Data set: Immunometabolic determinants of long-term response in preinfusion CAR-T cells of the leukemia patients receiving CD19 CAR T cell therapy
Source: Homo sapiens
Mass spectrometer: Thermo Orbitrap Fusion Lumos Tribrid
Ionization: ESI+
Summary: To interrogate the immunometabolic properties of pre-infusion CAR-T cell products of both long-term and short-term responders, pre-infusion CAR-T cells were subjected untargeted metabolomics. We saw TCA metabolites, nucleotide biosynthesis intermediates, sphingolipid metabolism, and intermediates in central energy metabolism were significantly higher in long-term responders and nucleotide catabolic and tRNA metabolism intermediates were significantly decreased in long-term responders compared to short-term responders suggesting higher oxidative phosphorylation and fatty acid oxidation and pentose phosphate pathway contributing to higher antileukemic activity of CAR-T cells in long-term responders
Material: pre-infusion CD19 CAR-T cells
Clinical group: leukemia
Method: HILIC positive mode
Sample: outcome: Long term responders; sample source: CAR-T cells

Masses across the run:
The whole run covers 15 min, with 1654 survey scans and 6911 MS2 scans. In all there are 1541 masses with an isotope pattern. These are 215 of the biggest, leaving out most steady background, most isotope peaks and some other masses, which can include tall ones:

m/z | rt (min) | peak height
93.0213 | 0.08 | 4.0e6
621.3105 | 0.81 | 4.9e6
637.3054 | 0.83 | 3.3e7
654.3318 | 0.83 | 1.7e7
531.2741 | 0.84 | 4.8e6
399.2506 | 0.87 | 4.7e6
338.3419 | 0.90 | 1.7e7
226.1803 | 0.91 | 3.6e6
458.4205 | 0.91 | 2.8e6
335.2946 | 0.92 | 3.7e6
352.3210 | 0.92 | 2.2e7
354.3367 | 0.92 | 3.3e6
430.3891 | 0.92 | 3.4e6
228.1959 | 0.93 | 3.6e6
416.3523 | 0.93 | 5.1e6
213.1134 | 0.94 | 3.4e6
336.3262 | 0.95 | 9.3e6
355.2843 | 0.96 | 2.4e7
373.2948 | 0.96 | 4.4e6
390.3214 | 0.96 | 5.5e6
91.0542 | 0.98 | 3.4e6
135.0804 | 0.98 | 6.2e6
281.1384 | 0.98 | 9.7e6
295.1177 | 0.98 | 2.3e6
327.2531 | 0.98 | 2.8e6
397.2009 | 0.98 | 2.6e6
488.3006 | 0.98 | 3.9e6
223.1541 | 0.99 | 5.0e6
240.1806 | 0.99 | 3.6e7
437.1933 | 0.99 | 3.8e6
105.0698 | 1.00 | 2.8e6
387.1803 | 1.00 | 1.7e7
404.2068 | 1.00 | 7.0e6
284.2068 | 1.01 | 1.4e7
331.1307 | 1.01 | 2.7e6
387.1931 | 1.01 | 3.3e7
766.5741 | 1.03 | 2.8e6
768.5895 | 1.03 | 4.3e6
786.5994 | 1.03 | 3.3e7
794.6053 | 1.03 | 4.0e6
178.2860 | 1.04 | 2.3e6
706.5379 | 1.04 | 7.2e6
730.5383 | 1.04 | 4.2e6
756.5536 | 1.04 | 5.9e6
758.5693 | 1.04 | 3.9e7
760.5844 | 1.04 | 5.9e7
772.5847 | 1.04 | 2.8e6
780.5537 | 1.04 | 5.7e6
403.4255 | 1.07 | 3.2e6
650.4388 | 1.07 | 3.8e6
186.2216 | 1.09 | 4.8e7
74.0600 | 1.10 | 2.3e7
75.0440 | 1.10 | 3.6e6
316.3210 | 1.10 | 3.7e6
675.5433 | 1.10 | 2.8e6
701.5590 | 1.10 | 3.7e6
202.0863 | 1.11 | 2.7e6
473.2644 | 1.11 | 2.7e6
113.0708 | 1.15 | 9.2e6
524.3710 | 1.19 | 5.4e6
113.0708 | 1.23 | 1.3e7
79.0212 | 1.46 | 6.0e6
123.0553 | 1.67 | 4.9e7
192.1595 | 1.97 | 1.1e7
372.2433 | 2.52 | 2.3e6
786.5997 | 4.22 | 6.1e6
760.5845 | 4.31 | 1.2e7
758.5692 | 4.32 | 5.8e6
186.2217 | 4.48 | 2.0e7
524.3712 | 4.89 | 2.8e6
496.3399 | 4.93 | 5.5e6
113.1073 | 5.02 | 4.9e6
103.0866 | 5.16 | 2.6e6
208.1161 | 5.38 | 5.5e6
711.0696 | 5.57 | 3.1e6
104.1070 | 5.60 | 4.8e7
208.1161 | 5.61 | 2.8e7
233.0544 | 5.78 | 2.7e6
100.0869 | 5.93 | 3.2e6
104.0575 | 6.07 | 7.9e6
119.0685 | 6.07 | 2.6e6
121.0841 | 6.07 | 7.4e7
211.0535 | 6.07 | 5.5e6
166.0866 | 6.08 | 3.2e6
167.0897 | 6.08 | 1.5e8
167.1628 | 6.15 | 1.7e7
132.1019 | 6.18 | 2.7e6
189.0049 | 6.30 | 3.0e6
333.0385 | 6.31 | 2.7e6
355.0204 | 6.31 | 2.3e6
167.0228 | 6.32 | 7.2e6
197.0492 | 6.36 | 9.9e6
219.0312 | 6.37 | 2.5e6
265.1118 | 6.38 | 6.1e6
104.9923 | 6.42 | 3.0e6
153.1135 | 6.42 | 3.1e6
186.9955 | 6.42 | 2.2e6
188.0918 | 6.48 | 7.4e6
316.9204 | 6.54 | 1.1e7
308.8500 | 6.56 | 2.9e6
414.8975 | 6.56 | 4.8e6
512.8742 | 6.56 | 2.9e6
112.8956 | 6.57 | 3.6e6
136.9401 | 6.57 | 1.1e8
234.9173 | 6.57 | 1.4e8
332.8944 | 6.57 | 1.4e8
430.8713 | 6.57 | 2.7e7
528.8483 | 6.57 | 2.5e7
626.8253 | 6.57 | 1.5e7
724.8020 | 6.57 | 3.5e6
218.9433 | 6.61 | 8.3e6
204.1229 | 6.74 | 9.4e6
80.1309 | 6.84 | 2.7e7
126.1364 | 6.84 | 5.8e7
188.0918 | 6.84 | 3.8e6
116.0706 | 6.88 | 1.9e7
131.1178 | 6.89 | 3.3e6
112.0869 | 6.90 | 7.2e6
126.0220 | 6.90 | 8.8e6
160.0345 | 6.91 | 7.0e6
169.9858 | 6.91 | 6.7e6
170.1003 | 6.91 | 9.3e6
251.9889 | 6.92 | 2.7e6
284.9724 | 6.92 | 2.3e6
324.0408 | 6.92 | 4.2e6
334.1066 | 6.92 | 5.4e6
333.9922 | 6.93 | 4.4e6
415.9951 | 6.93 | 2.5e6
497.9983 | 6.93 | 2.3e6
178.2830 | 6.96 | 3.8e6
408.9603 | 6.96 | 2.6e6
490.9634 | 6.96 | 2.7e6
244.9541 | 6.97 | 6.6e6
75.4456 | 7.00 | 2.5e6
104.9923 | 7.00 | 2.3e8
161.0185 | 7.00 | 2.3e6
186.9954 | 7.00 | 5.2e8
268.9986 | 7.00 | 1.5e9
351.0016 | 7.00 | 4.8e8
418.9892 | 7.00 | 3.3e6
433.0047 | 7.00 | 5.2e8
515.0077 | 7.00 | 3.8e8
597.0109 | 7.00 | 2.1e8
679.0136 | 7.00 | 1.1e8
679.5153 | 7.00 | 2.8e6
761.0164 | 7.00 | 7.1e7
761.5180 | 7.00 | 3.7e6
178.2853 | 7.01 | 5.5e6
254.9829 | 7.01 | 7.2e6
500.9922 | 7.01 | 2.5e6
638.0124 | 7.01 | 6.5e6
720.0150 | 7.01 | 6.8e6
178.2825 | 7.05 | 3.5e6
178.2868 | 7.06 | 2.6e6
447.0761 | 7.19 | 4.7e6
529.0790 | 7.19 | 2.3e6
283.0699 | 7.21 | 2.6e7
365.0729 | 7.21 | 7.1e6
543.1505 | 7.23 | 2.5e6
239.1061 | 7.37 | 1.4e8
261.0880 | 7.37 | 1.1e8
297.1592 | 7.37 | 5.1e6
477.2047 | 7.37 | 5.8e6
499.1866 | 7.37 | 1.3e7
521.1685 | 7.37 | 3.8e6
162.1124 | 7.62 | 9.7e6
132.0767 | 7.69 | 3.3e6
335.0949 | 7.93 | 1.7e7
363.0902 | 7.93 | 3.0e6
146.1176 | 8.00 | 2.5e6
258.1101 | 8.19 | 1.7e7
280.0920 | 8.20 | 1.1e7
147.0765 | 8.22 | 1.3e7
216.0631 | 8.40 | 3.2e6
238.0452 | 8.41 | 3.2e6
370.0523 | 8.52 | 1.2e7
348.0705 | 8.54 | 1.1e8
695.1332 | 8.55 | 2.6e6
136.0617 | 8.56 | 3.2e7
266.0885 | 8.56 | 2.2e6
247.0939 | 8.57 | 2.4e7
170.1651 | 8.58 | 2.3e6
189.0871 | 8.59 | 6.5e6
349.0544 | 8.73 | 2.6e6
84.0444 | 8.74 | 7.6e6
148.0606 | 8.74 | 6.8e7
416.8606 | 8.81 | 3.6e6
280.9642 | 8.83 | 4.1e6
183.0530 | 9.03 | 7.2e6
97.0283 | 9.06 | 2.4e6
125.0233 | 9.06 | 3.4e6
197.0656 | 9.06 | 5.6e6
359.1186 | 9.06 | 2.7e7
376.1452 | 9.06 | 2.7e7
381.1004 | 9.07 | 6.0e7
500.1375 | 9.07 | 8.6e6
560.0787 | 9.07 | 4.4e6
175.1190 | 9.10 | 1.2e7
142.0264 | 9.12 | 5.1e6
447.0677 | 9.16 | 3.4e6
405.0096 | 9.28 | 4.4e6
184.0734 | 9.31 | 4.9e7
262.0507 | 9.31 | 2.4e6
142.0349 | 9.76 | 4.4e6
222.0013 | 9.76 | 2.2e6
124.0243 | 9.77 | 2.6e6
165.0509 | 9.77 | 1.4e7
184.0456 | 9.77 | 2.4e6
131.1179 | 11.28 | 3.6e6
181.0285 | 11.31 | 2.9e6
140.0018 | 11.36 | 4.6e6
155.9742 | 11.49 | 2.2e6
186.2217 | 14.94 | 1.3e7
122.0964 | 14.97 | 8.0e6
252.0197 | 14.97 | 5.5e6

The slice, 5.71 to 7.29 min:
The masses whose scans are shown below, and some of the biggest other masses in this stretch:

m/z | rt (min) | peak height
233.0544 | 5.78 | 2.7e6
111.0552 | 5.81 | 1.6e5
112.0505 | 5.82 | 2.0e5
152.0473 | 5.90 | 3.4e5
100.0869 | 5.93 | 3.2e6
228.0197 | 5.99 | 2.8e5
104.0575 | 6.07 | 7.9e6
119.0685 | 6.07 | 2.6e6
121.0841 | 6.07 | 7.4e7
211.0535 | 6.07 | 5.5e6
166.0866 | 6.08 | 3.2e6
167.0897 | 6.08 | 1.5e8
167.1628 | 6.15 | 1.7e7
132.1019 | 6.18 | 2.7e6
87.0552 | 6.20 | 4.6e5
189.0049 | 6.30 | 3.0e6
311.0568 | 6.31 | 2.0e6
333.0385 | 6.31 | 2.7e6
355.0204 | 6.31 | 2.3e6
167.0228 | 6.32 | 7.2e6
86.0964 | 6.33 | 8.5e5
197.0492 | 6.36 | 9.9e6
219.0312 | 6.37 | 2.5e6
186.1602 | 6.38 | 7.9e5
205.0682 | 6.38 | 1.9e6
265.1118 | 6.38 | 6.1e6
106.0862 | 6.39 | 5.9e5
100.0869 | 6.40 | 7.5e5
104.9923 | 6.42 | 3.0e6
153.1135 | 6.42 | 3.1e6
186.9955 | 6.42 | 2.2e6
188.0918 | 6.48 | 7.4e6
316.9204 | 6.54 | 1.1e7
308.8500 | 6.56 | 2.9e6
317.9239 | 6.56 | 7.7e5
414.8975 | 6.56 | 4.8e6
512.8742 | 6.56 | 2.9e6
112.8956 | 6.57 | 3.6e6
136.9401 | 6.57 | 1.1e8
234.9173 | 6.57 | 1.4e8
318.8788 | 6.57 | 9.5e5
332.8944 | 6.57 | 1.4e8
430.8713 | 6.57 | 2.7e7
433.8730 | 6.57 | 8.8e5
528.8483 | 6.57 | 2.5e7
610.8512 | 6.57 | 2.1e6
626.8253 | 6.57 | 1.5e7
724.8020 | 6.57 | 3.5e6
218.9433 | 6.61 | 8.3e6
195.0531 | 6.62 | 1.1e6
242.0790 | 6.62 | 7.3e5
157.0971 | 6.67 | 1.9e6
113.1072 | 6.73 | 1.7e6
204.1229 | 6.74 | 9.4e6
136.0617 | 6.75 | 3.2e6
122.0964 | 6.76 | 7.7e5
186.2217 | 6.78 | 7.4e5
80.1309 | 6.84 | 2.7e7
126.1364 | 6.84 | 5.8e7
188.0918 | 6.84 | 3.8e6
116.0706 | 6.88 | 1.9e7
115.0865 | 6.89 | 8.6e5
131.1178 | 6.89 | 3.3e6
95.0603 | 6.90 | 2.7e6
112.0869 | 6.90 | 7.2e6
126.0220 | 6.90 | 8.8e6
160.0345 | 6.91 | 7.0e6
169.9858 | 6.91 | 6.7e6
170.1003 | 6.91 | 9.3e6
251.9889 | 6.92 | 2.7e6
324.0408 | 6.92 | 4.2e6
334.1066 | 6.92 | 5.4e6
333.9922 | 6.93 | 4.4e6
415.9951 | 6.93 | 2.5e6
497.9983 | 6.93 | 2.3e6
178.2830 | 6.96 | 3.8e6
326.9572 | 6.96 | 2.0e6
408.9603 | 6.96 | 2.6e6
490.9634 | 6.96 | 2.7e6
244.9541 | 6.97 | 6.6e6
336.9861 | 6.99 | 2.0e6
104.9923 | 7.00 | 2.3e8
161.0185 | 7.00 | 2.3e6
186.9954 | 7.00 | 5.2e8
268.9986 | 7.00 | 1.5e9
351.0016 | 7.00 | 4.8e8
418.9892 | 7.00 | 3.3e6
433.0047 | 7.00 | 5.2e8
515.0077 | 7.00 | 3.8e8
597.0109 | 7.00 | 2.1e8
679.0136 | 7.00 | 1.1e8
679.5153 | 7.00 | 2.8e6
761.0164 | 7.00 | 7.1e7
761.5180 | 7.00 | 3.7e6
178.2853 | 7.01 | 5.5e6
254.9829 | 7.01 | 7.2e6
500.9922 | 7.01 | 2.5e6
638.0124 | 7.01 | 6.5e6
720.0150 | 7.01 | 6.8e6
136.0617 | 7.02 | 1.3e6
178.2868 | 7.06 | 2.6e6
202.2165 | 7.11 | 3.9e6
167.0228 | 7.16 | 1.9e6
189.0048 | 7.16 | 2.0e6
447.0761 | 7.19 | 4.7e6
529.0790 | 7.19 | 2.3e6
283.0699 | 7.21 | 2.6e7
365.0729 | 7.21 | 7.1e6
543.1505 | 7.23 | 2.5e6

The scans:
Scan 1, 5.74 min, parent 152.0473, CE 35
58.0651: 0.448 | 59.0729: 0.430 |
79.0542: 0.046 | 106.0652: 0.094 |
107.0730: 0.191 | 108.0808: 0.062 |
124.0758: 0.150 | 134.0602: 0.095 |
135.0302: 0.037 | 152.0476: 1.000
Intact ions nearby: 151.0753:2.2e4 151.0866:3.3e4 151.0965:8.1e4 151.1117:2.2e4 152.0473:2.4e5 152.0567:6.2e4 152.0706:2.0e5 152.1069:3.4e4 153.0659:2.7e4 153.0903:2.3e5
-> Fragments with one fitting formula: 79.0542 C6H7+, 58.0651 C3H8N+. Formula: undetermined. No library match. The spectrum may be mixed.

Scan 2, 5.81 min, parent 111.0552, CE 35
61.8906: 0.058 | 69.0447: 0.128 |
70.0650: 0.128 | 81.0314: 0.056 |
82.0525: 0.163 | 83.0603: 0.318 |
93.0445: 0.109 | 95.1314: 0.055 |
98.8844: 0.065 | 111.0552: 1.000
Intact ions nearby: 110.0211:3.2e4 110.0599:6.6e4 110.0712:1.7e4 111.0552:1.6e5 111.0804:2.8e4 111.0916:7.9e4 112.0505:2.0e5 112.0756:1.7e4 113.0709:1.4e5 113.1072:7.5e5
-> Ion C5H7N2O+, likely [M+H]+ of C5H6N2O; structure open.
Peak assignments: 69.0447 C3H5N2+ loss of C2H2O; 83.0603 C4H7N2+ loss of CO; 93.0445 C5H5N2+ loss of H2O; 111.0552 C5H7N2O+ (precursor)

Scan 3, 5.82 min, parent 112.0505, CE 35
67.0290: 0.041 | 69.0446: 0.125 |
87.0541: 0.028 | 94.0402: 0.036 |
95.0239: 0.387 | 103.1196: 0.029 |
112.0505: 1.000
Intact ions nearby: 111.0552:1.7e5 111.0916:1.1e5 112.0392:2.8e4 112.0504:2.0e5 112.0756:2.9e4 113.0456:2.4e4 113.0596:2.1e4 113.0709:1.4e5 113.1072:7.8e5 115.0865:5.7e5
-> [M+H]+ of C4H5N3O; probably Cytosine, N=c1ccnc(O)[nH]1 or a near isomer.
Peak assignments: 67.0290 C3H3N2+ loss of CH3NO; 69.0446 C3H5N2+ loss of HNCO; 94.0402 C4H4N3+ loss of H2O; 95.0239 C4H3N2O+ loss of NH3; 112.0505 C4H6N3O+ (precursor)
Ranked candidates for C4H5N3O [M+H]+: Cytosine, N=c1ccnc(O)[nH]1 45%; other 55%

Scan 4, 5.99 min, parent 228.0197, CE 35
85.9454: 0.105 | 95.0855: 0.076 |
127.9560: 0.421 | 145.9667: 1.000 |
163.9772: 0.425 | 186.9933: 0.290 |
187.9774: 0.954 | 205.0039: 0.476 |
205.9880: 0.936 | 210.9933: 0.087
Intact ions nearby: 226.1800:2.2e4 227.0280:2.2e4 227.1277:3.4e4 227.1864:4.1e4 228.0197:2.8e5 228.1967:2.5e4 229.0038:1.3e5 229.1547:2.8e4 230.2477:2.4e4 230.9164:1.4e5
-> Likely inorganic or metal-containing ion. A better scan would help confirm this.

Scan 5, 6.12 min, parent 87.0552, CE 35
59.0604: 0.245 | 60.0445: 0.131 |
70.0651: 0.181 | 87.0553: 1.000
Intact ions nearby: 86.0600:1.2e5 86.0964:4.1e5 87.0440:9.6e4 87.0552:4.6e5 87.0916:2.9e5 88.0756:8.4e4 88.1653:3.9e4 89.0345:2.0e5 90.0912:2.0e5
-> Ion C3H7N2O+, likely [M+H]+ of C3H6N2O; structure open.
Peak assignments: 59.0604 C2H7N2+ loss of CO; 60.0445 C2H6NO+ loss of HCN; 87.0553 C3H7N2O+ (precursor)
Ranked candidates for C3H6N2O [M+H]+: N-methanimidoyl-N-methylformamide, CN(C=N)C=O 29%; 3-aminoazetidin-2-one, NC1CNC1=O 7%; N-(methyliminomethyl)formamide, CN=CNC=O 5%; other 59%

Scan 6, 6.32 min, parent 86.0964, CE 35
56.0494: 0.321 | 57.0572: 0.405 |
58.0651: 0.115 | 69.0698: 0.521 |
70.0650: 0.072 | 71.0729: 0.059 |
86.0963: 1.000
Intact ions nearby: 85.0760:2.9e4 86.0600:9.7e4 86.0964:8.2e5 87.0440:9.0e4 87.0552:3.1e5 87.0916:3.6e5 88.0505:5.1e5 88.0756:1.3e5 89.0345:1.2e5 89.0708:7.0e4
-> Composition C5H12N+; not identified further. May be an in-source fragment.
Peak assignments: 56.0494 C3H6N+ loss of C2H6; 58.0651 C3H8N+ loss of C2H4; 69.0698 C5H9+ loss of NH3; 70.0650 C4H8N+ loss of CH4; 86.0963 C5H12N+ (precursor)

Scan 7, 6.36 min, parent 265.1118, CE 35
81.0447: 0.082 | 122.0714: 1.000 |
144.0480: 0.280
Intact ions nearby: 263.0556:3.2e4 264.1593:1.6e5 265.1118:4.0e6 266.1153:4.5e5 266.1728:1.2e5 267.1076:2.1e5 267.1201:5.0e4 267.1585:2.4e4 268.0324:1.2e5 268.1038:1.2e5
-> Composition C12H17N4OS+; not identified further.
Peak assignments: 81.0447 C4H5N2+; 122.0714 C6H8N3+; 144.0480 C6H10NOS+

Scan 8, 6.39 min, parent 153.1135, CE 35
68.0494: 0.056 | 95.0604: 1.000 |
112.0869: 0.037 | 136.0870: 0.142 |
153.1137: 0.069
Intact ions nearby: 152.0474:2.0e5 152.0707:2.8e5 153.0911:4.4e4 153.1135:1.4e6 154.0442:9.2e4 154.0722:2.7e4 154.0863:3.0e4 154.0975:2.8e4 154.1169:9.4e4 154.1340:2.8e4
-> Ion C7H13N4+, likely [M+H]+ of C7H12N4; structure open.
Peak assignments: 68.0494 C4H6N+ loss of C3H7N3; 95.0604 C5H7N2+ loss of C2H6N2; 136.0870 C7H10N3+ loss of NH3; 153.1137 C7H13N4+ (precursor)

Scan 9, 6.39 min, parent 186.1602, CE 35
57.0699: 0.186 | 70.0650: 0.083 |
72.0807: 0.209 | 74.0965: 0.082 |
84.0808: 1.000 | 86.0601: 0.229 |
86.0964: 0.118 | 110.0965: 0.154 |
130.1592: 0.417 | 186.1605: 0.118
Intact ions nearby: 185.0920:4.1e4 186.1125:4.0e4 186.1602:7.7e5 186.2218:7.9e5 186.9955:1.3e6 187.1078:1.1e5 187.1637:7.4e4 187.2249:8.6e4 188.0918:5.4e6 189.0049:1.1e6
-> Composition C9H20N3O+; not identified further.
Peak assignments: 57.0699 C4H9+; 70.0650 C4H8N+; 72.0807 C4H10N+; 74.0965 C4H12N+; 84.0808 C5H10N+; 86.0601 C4H8NO+; 86.0964 C5H12N+; 110.0965 C7H12N+ loss of C2H8N2O; 130.1592 C8H20N+ loss of CN2O; 186.1605 C9H20N3O+ (precursor)

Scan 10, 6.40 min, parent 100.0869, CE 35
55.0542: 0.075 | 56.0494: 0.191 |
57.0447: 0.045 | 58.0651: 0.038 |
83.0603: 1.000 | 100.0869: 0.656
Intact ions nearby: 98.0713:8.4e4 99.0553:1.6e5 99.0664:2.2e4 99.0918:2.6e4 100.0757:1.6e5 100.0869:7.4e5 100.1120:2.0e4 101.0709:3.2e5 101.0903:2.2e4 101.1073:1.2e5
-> Ion C4H10N3+, likely [M+H]+ of C4H9N3; structure open.
Peak assignments: 56.0494 C3H6N+ loss of CH4N2; 57.0447 C2H5N2+ loss of C2H5N; 83.0603 C4H7N2+ loss of NH3; 100.0869 C4H10N3+ (precursor)

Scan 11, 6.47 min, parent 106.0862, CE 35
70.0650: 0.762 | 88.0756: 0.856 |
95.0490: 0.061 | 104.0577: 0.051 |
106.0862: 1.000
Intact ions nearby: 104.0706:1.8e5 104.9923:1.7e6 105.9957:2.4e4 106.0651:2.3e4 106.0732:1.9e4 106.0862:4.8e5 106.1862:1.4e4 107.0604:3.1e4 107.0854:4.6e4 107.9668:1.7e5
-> Best structure, with high confidence: Diethanolamine, OCCNCCO (C4H11NO2, [M+H]+). Likely class: Organonitrogen compounds.
Peak assignments: 70.0650 C4H8N+ loss of 2 H2O; 88.0756 C4H10NO+ loss of H2O; 106.0862 C4H12NO2+ (precursor)
Ranked candidates for C4H11NO2 [M+H]+: Diethanolamine, OCCNCCO 93%; other 7%

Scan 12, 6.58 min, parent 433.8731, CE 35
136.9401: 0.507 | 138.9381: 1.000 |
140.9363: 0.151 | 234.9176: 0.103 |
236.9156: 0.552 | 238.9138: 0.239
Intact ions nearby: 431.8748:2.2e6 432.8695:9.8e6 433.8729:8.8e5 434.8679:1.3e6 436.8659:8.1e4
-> Likely inorganic or metal-containing ion.

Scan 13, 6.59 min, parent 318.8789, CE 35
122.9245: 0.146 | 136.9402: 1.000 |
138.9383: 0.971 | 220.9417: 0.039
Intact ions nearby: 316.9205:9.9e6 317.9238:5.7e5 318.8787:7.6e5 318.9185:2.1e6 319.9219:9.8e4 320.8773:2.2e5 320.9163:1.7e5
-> Likely inorganic or metal-containing ion. The spectrum may be mixed.

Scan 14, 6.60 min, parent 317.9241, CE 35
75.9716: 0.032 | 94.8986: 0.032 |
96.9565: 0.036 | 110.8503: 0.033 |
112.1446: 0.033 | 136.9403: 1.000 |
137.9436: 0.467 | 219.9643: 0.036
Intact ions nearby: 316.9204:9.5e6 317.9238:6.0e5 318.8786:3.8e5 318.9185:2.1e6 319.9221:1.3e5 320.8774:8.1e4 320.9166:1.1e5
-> Likely inorganic or metal-containing ion.

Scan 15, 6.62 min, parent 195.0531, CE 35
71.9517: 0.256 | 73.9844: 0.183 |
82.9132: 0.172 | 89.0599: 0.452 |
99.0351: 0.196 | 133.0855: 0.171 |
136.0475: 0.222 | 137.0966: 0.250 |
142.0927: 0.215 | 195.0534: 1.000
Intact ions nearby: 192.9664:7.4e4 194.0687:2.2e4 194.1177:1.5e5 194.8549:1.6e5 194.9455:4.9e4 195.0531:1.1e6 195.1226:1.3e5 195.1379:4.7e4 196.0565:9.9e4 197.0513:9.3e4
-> Composition C7H12KN2O2+; not identified further. Another ion of the same compound would help confirm this.

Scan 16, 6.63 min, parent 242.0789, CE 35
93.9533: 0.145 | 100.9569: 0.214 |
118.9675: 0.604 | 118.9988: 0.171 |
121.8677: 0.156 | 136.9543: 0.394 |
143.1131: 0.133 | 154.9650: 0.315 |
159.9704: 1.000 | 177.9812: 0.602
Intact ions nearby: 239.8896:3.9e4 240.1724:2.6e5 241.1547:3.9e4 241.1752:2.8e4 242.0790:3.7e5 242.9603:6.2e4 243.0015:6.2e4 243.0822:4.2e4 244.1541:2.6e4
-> Composition C9H17KNO4+; not identified further. Another ion of the same compound would help confirm this. Much of the strong signal is not assigned to this ion.

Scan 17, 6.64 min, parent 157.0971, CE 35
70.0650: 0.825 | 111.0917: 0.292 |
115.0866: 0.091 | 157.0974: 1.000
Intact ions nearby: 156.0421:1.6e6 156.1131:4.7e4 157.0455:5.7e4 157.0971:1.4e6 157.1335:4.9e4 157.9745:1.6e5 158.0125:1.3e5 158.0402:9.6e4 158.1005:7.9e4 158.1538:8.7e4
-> Ion C7H13N2O2+, likely [M+H]+ of C7H12N2O2; structure open.
Peak assignments: 70.0650 C4H8N+ loss of C3H5NO2; 111.0917 C6H11N2+ loss of CH2O2; 115.0866 C5H11N2O+ loss of C2H2O; 157.0974 C7H13N2O2+ (precursor)
Ranked candidates for C7H12N2O2 [M+H]+: 4-Homoectoine, CC1=NCCCC(C(=O)O)N1 18%; other 82%

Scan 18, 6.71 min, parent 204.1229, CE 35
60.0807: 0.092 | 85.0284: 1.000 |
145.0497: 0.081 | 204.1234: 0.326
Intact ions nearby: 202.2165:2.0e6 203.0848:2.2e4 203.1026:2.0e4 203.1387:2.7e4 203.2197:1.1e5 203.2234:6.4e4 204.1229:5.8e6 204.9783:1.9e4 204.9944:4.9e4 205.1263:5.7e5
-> [M+H]+ of Acetylcarnitine (C9H17NO4); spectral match. CC(=O)OC(CC(=O)[O-])C[N+](C)(C)C.
Peak assignments: 60.0807 C3H10N+ protonated trimethylamine; 85.0284 C4H5O2+ acylcarnitine marker; 145.0497 C6H9O4+ loss of C3H9N; 204.1234 C9H18NO4+ (precursor)

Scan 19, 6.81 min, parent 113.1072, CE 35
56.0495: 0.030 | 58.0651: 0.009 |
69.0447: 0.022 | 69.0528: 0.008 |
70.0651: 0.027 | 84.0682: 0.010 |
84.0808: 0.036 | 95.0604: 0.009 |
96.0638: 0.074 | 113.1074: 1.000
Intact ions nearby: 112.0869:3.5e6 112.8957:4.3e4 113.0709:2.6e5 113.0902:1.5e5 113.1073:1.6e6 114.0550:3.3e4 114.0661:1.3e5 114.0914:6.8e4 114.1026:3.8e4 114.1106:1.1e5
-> [M+H]+ of C6H12N2, probably 1,4-Diazabicyclo[2.2.2]octane, C1CN2CCN1CC2.
Peak assignments: 56.0495 C3H6N+ loss of C3H7N; 58.0651 C3H8N+ loss of C3H5N; 69.0447 C3H5N2+ loss of C3H8; 70.0651 C4H8N+ loss of C2H5N; 84.0808 C5H10N+ loss of CH3N; 113.1074 C6H13N2+ (precursor)
Ranked candidates for C6H12N2 [M+H]+: 1,4-Diazabicyclo[2.2.2]octane, C1CN2CCN1CC2 75%; other 25%

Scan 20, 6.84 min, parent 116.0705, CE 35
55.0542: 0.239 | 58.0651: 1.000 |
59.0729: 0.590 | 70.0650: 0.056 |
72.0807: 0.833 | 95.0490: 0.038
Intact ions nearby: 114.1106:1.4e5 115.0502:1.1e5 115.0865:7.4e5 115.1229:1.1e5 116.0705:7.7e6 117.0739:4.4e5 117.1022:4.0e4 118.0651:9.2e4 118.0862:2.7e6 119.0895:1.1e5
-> Composition C5H10NO2+; not identified further.
Peak assignments: 55.0542 C4H7+ loss of CH3NO2; 58.0651 C3H8N+ loss of C2H2O2; 70.0650 C4H8N+ loss of CH2O2; 72.0807 C4H10N+ loss of CO2

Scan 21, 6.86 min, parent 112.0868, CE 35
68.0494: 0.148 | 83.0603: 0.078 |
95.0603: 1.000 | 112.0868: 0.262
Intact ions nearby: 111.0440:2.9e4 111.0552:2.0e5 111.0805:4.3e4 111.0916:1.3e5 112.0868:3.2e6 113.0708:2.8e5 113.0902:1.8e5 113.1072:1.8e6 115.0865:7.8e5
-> Histamine, C5H9N3, [M+H]+, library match (level 2). SMILES NCCc1c[nH]cn1.
Peak assignments: 68.0494 C4H6N+ loss of CH4N2; 83.0603 C4H7N2+ loss of CH3N; 95.0603 C5H7N2+ loss of NH3; 112.0868 C5H10N3+ (precursor)

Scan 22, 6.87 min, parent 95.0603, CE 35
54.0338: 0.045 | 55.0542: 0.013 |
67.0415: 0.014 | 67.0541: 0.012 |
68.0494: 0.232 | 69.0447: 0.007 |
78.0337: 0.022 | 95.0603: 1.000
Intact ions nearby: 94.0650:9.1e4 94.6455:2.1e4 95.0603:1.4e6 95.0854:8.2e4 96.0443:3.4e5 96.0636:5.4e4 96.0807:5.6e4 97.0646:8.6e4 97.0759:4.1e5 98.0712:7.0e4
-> Composition C5H7N2+; not identified further.
Peak assignments: 54.0338 C3H4N+ loss of C2H3N; 55.0542 C4H7+ loss of CN2; 68.0494 C4H6N+ loss of HCN; 78.0337 C5H4N+ loss of NH3; 95.0603 C5H7N2+ (precursor)

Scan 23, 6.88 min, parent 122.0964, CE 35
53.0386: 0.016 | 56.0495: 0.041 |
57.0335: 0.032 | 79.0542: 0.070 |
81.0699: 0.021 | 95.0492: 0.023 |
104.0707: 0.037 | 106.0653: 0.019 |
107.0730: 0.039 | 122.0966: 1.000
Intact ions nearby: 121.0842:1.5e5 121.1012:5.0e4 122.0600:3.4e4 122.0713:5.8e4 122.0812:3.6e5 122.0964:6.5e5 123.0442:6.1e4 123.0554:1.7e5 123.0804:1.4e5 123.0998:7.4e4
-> Composition C8H12N+; not identified further. Likely class: Pyridines and derivatives.
Peak assignments: 53.0386 C4H5+ loss of C4H7N; 56.0495 C3H6N+ loss of C5H6; 79.0542 C6H7+ loss of C2H5N; 81.0699 C6H9+ loss of C2H3N; 106.0653 C7H8N+ loss of CH4; 107.0730 C7H9N+•; 122.0966 C8H12N+ (precursor)

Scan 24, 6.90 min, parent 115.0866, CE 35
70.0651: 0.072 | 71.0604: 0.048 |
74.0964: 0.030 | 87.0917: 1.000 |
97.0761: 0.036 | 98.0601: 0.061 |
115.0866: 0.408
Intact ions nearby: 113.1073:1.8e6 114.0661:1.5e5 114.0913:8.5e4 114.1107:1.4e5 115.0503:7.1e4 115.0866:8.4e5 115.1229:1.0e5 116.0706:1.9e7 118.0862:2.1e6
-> Ion C5H11N2O+, likely [M+H]+ of C5H10N2O; structure open.
Peak assignments: 70.0651 C4H8N+ loss of CH3NO; 71.0604 C3H7N2+ loss of C2H4O; 87.0917 C4H11N2+ loss of CO; 98.0601 C5H8NO+ loss of NH3; 115.0866 C5H11N2O+ (precursor)
Ranked candidates for C5H10N2O [M+H]+: 1-piperazinecarboxaldehyde, O=CN1CCNCC1 24%; other 76%

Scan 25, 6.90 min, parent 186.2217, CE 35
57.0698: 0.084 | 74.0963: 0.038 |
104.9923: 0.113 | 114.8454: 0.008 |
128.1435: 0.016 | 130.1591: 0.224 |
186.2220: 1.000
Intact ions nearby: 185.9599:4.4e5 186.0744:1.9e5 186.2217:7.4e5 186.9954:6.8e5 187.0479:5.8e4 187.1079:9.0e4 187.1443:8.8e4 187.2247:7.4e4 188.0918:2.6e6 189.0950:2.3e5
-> Composition C12H28N+; not identified further.
Peak assignments: 57.0698 C4H9+; 74.0963 C4H12N+; 128.1435 C8H18N+ loss of C4H10; 130.1591 C8H20N+ loss of C4H8; 186.2220 C12H28N+ (precursor)

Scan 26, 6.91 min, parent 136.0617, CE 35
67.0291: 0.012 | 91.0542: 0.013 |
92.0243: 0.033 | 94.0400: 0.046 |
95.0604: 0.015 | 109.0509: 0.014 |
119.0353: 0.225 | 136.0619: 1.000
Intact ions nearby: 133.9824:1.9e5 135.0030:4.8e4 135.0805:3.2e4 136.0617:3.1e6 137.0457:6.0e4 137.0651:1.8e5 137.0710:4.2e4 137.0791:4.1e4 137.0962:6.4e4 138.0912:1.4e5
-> Adenine, C5H5N5, [M+H]+, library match (level 2). SMILES Nc1ncnc2[nH]cnc12.
Peak assignments: 67.0291 C3H3N2+ loss of C2H3N3; 92.0243 C4H2N3+ loss of CH4N2; 94.0400 C4H4N3+ loss of CH2N2; 109.0509 C4H5N4+ loss of HCN; 119.0353 C5H3N4+ loss of NH3; 136.0619 C5H6N5+ (precursor)

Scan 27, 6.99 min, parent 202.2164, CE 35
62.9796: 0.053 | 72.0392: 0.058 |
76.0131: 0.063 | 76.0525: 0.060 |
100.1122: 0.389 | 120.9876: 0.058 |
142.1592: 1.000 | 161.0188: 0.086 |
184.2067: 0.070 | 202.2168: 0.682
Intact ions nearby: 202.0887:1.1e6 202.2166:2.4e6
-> Ion C12H28NO+, likely [M+H]+ of C12H27NO; structure open.
Peak assignments: 100.1122 C6H14N+; 142.1592 C9H20N+ loss of C3H8O; 184.2067 C12H26N+ loss of H2O; 202.2168 C12H28NO+ (precursor)
Ranked candidates for C12H27NO [M+H]+: 4-(dibutylamino)butan-2-ol, CCCCN(CCCC)CCC(C)O (in silico) 11%; other 89%

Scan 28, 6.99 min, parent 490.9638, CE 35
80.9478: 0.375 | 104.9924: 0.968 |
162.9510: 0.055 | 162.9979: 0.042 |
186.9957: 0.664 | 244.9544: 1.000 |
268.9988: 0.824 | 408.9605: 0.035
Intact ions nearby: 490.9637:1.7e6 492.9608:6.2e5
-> Reads as salt cluster ion (C10H15O10ClNa7+).

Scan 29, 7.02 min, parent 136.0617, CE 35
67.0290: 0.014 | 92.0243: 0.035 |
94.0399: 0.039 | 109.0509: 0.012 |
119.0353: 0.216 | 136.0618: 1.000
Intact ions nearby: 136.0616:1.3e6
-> [M+H]+, C5H5N5, Nc1ncnc2[nH]cnc12, Adenine [level 2].
Peak assignments: 67.0290 C3H3N2+ loss of C2H3N3; 92.0243 C4H2N3+ loss of CH4N2; 94.0399 C4H4N3+ loss of CH2N2; 109.0509 C4H5N4+ loss of HCN; 119.0353 C5H3N4+ loss of NH3; 136.0618 C5H6N5+ (precursor)

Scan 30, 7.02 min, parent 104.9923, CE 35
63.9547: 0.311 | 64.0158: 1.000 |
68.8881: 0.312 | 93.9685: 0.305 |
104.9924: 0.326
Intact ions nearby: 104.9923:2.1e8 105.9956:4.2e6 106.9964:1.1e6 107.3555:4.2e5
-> Likely inorganic or metal-containing ion.

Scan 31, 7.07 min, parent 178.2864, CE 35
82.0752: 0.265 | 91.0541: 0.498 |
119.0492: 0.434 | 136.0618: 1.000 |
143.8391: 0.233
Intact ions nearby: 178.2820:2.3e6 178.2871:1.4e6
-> Formula: undetermined. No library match. The spectrum may be mixed.

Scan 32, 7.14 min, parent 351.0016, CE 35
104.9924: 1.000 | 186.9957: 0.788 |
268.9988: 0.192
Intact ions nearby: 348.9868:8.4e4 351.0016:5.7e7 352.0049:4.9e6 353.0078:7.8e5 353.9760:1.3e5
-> Reads as salt cluster ion (C8H12O8Na5+).

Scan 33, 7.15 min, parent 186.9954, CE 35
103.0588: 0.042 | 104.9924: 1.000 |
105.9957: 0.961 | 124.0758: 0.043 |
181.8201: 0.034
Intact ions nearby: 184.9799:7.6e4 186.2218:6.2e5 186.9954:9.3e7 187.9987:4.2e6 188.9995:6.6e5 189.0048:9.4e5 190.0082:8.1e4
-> Reads as salt cluster ion (C4H6O4Na3+). A better scan would help confirm this.

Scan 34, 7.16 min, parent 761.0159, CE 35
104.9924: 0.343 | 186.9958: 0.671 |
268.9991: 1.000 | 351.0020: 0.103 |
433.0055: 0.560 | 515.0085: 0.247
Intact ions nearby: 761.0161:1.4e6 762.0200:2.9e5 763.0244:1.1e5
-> Reads as salt cluster ion (C18H27O18Na10+).

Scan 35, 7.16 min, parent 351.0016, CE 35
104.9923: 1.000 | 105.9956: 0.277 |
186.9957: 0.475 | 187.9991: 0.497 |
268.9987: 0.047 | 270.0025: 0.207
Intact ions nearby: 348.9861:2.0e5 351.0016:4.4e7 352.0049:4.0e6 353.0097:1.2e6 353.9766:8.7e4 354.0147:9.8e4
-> Reads as salt cluster ion (C8H12O8Na5+).

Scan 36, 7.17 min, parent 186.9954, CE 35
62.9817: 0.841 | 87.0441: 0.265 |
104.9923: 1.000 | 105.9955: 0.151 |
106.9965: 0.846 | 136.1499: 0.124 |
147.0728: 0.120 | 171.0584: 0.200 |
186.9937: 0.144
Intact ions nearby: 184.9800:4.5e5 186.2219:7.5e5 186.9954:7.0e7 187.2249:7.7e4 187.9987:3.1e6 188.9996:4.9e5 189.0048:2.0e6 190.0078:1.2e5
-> Reads as salt cluster ion (C4H6O4Na3+).

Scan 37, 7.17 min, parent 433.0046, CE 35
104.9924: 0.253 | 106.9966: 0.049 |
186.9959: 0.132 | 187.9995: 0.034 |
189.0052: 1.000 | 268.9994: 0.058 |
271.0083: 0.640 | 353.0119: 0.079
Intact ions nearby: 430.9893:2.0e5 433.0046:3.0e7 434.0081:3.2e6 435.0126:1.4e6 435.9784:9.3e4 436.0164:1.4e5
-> Reads as salt cluster ion (C10H15O10Na6+). A better scan would help confirm this.

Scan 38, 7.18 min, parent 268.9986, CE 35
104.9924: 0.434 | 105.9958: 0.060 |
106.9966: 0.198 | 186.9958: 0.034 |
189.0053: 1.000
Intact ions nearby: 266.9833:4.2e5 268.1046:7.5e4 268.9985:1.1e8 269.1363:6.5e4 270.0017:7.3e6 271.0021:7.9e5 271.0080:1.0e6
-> Reads as salt cluster ion (C6H9O6Na4+). A better scan would help confirm this.

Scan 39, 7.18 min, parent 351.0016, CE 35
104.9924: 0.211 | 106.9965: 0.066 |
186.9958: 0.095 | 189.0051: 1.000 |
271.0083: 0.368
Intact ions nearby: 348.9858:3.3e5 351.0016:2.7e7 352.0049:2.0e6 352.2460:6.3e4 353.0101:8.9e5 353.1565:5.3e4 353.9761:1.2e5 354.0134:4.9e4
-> Reads as salt cluster ion (C8H12O8Na5+). A better scan would help confirm this.

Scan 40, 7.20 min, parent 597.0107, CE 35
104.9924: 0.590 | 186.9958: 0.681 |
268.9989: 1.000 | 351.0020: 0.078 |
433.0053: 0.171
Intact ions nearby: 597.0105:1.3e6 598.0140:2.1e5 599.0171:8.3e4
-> Reads as salt cluster ion (C14H21O14Na8+).

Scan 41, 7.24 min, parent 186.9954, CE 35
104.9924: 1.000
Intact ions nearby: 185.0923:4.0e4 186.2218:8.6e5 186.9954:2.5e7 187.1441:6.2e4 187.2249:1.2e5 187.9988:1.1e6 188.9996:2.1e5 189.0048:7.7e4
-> Reads as salt cluster ion (C4H6O4Na3+). A better scan would help confirm this.

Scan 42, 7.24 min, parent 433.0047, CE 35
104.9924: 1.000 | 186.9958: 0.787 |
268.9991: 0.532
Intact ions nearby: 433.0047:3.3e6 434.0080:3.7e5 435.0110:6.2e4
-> Reads as salt cluster ion (C10H15O10Na6+).

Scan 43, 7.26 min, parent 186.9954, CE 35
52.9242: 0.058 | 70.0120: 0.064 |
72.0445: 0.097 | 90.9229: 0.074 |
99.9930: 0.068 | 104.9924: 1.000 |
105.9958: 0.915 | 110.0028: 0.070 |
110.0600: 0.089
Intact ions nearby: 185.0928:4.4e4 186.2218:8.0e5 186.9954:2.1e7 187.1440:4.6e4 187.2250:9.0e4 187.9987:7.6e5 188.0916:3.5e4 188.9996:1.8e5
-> Reads as salt cluster ion (C4H6O4Na3+). A better scan would help confirm this.

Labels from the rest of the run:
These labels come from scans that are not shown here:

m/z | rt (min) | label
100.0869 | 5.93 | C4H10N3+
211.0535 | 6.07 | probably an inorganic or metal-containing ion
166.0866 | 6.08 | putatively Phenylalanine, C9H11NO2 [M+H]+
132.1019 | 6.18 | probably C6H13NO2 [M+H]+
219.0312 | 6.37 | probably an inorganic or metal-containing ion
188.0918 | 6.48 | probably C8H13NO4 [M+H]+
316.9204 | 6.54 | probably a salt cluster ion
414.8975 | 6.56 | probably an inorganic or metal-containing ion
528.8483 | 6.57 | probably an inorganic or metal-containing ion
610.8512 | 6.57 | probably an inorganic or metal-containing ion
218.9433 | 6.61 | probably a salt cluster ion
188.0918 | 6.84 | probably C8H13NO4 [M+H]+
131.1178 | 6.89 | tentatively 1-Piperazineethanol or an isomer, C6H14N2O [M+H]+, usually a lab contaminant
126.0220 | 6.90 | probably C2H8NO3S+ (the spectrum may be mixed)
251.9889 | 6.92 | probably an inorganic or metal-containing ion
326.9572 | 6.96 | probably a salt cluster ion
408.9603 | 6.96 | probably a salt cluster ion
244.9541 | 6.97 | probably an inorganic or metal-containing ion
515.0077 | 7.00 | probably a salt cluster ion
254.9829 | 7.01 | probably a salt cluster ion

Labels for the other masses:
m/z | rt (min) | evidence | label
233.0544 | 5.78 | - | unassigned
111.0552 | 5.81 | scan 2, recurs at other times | probably C5H6N2O [M+H]+ (perhaps background, or a peak's tail)
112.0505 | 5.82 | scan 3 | likely Cytosine or an isomer, C4H5N3O [M+H]+
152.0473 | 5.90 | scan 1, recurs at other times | unassigned (perhaps background, or a peak's tail)
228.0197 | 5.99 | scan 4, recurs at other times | probably an inorganic or metal-containing ion (perhaps background, or a peak's tail)
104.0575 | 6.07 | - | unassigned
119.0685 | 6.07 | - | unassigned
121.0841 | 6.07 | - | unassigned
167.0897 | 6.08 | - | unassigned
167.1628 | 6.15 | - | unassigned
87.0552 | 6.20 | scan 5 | probably C3H6N2O [M+H]+
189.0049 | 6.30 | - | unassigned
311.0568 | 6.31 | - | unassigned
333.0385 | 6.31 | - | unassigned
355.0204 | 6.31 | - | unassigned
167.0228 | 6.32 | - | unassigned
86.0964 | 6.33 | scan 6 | C5H12N+
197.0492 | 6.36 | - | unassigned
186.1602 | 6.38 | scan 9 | C9H20N3O+
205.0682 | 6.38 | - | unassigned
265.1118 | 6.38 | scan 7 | C12H17N4OS+
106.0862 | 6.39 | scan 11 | Diethanolamine, C4H11NO2 [M+H]+, usually a lab contaminant
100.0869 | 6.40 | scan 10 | probably C4H9N3 [M+H]+
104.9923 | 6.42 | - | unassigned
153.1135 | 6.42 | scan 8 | probably C7H12N4 [M+H]+
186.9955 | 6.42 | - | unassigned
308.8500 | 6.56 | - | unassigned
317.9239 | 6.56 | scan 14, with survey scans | probably an isotope peak of 316.9204
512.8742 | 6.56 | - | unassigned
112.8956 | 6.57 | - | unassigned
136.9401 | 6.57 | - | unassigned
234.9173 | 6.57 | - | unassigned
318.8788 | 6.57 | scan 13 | probably an inorganic or metal-containing ion
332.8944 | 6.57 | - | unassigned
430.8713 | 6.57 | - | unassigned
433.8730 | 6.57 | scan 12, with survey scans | probably an isotope peak of 430.8713
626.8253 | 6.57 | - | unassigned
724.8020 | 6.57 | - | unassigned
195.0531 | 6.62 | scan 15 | probably C7H12KN2O2+
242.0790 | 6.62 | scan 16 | probably C9H17KNO4+ (the spectrum may be mixed)
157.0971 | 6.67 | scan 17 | probably C7H12N2O2 [M+H]+
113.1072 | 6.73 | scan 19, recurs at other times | likely 1,4-Diazabicyclo[2.2.2]octane, C6H12N2 [M+H]+, usually a lab contaminant (perhaps background, or a peak's tail)
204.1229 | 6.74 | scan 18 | putatively Acetylcarnitine, C9H17NO4 [M+H]+
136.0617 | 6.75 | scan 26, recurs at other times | putatively Adenine, C5H5N5 [M+H]+ (perhaps background, or a peak's tail)
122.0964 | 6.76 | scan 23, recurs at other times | C8H12N+ (perhaps background, or a peak's tail)
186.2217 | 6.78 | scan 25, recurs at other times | C12H28N+ (perhaps background, or a peak's tail)
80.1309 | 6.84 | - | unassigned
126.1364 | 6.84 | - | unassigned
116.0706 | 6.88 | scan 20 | C5H10NO2+
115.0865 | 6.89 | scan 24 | probably C5H10N2O [M+H]+
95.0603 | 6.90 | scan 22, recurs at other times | C5H7N2+ (perhaps background, or a peak's tail)
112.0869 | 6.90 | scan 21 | putatively Histamine, C5H9N3 [M+H]+
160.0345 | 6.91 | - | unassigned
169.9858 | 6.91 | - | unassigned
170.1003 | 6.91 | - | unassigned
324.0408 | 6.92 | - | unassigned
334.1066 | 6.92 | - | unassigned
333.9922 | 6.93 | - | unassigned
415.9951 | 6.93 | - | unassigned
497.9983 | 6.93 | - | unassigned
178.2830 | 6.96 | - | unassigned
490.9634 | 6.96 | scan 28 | probably a salt cluster ion
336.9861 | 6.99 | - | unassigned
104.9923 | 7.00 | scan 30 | probably an inorganic or metal-containing ion
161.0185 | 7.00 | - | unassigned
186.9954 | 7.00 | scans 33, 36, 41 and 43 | probably a salt cluster ion
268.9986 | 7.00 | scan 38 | probably a salt cluster ion
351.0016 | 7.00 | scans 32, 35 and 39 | probably a salt cluster ion
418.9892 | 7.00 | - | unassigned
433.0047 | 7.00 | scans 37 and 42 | probably a salt cluster ion
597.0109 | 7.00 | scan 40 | probably a salt cluster ion
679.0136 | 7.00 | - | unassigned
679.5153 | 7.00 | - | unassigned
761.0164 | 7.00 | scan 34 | probably a salt cluster ion
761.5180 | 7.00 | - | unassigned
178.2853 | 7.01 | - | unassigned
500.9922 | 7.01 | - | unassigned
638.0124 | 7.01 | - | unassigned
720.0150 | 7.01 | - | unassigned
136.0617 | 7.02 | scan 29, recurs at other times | putatively Adenine, C5H5N5 [M+H]+ (perhaps background, or a peak's tail)
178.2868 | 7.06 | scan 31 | unassigned
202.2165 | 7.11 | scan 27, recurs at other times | probably C12H27NO [M+H]+ (perhaps background, or a peak's tail)
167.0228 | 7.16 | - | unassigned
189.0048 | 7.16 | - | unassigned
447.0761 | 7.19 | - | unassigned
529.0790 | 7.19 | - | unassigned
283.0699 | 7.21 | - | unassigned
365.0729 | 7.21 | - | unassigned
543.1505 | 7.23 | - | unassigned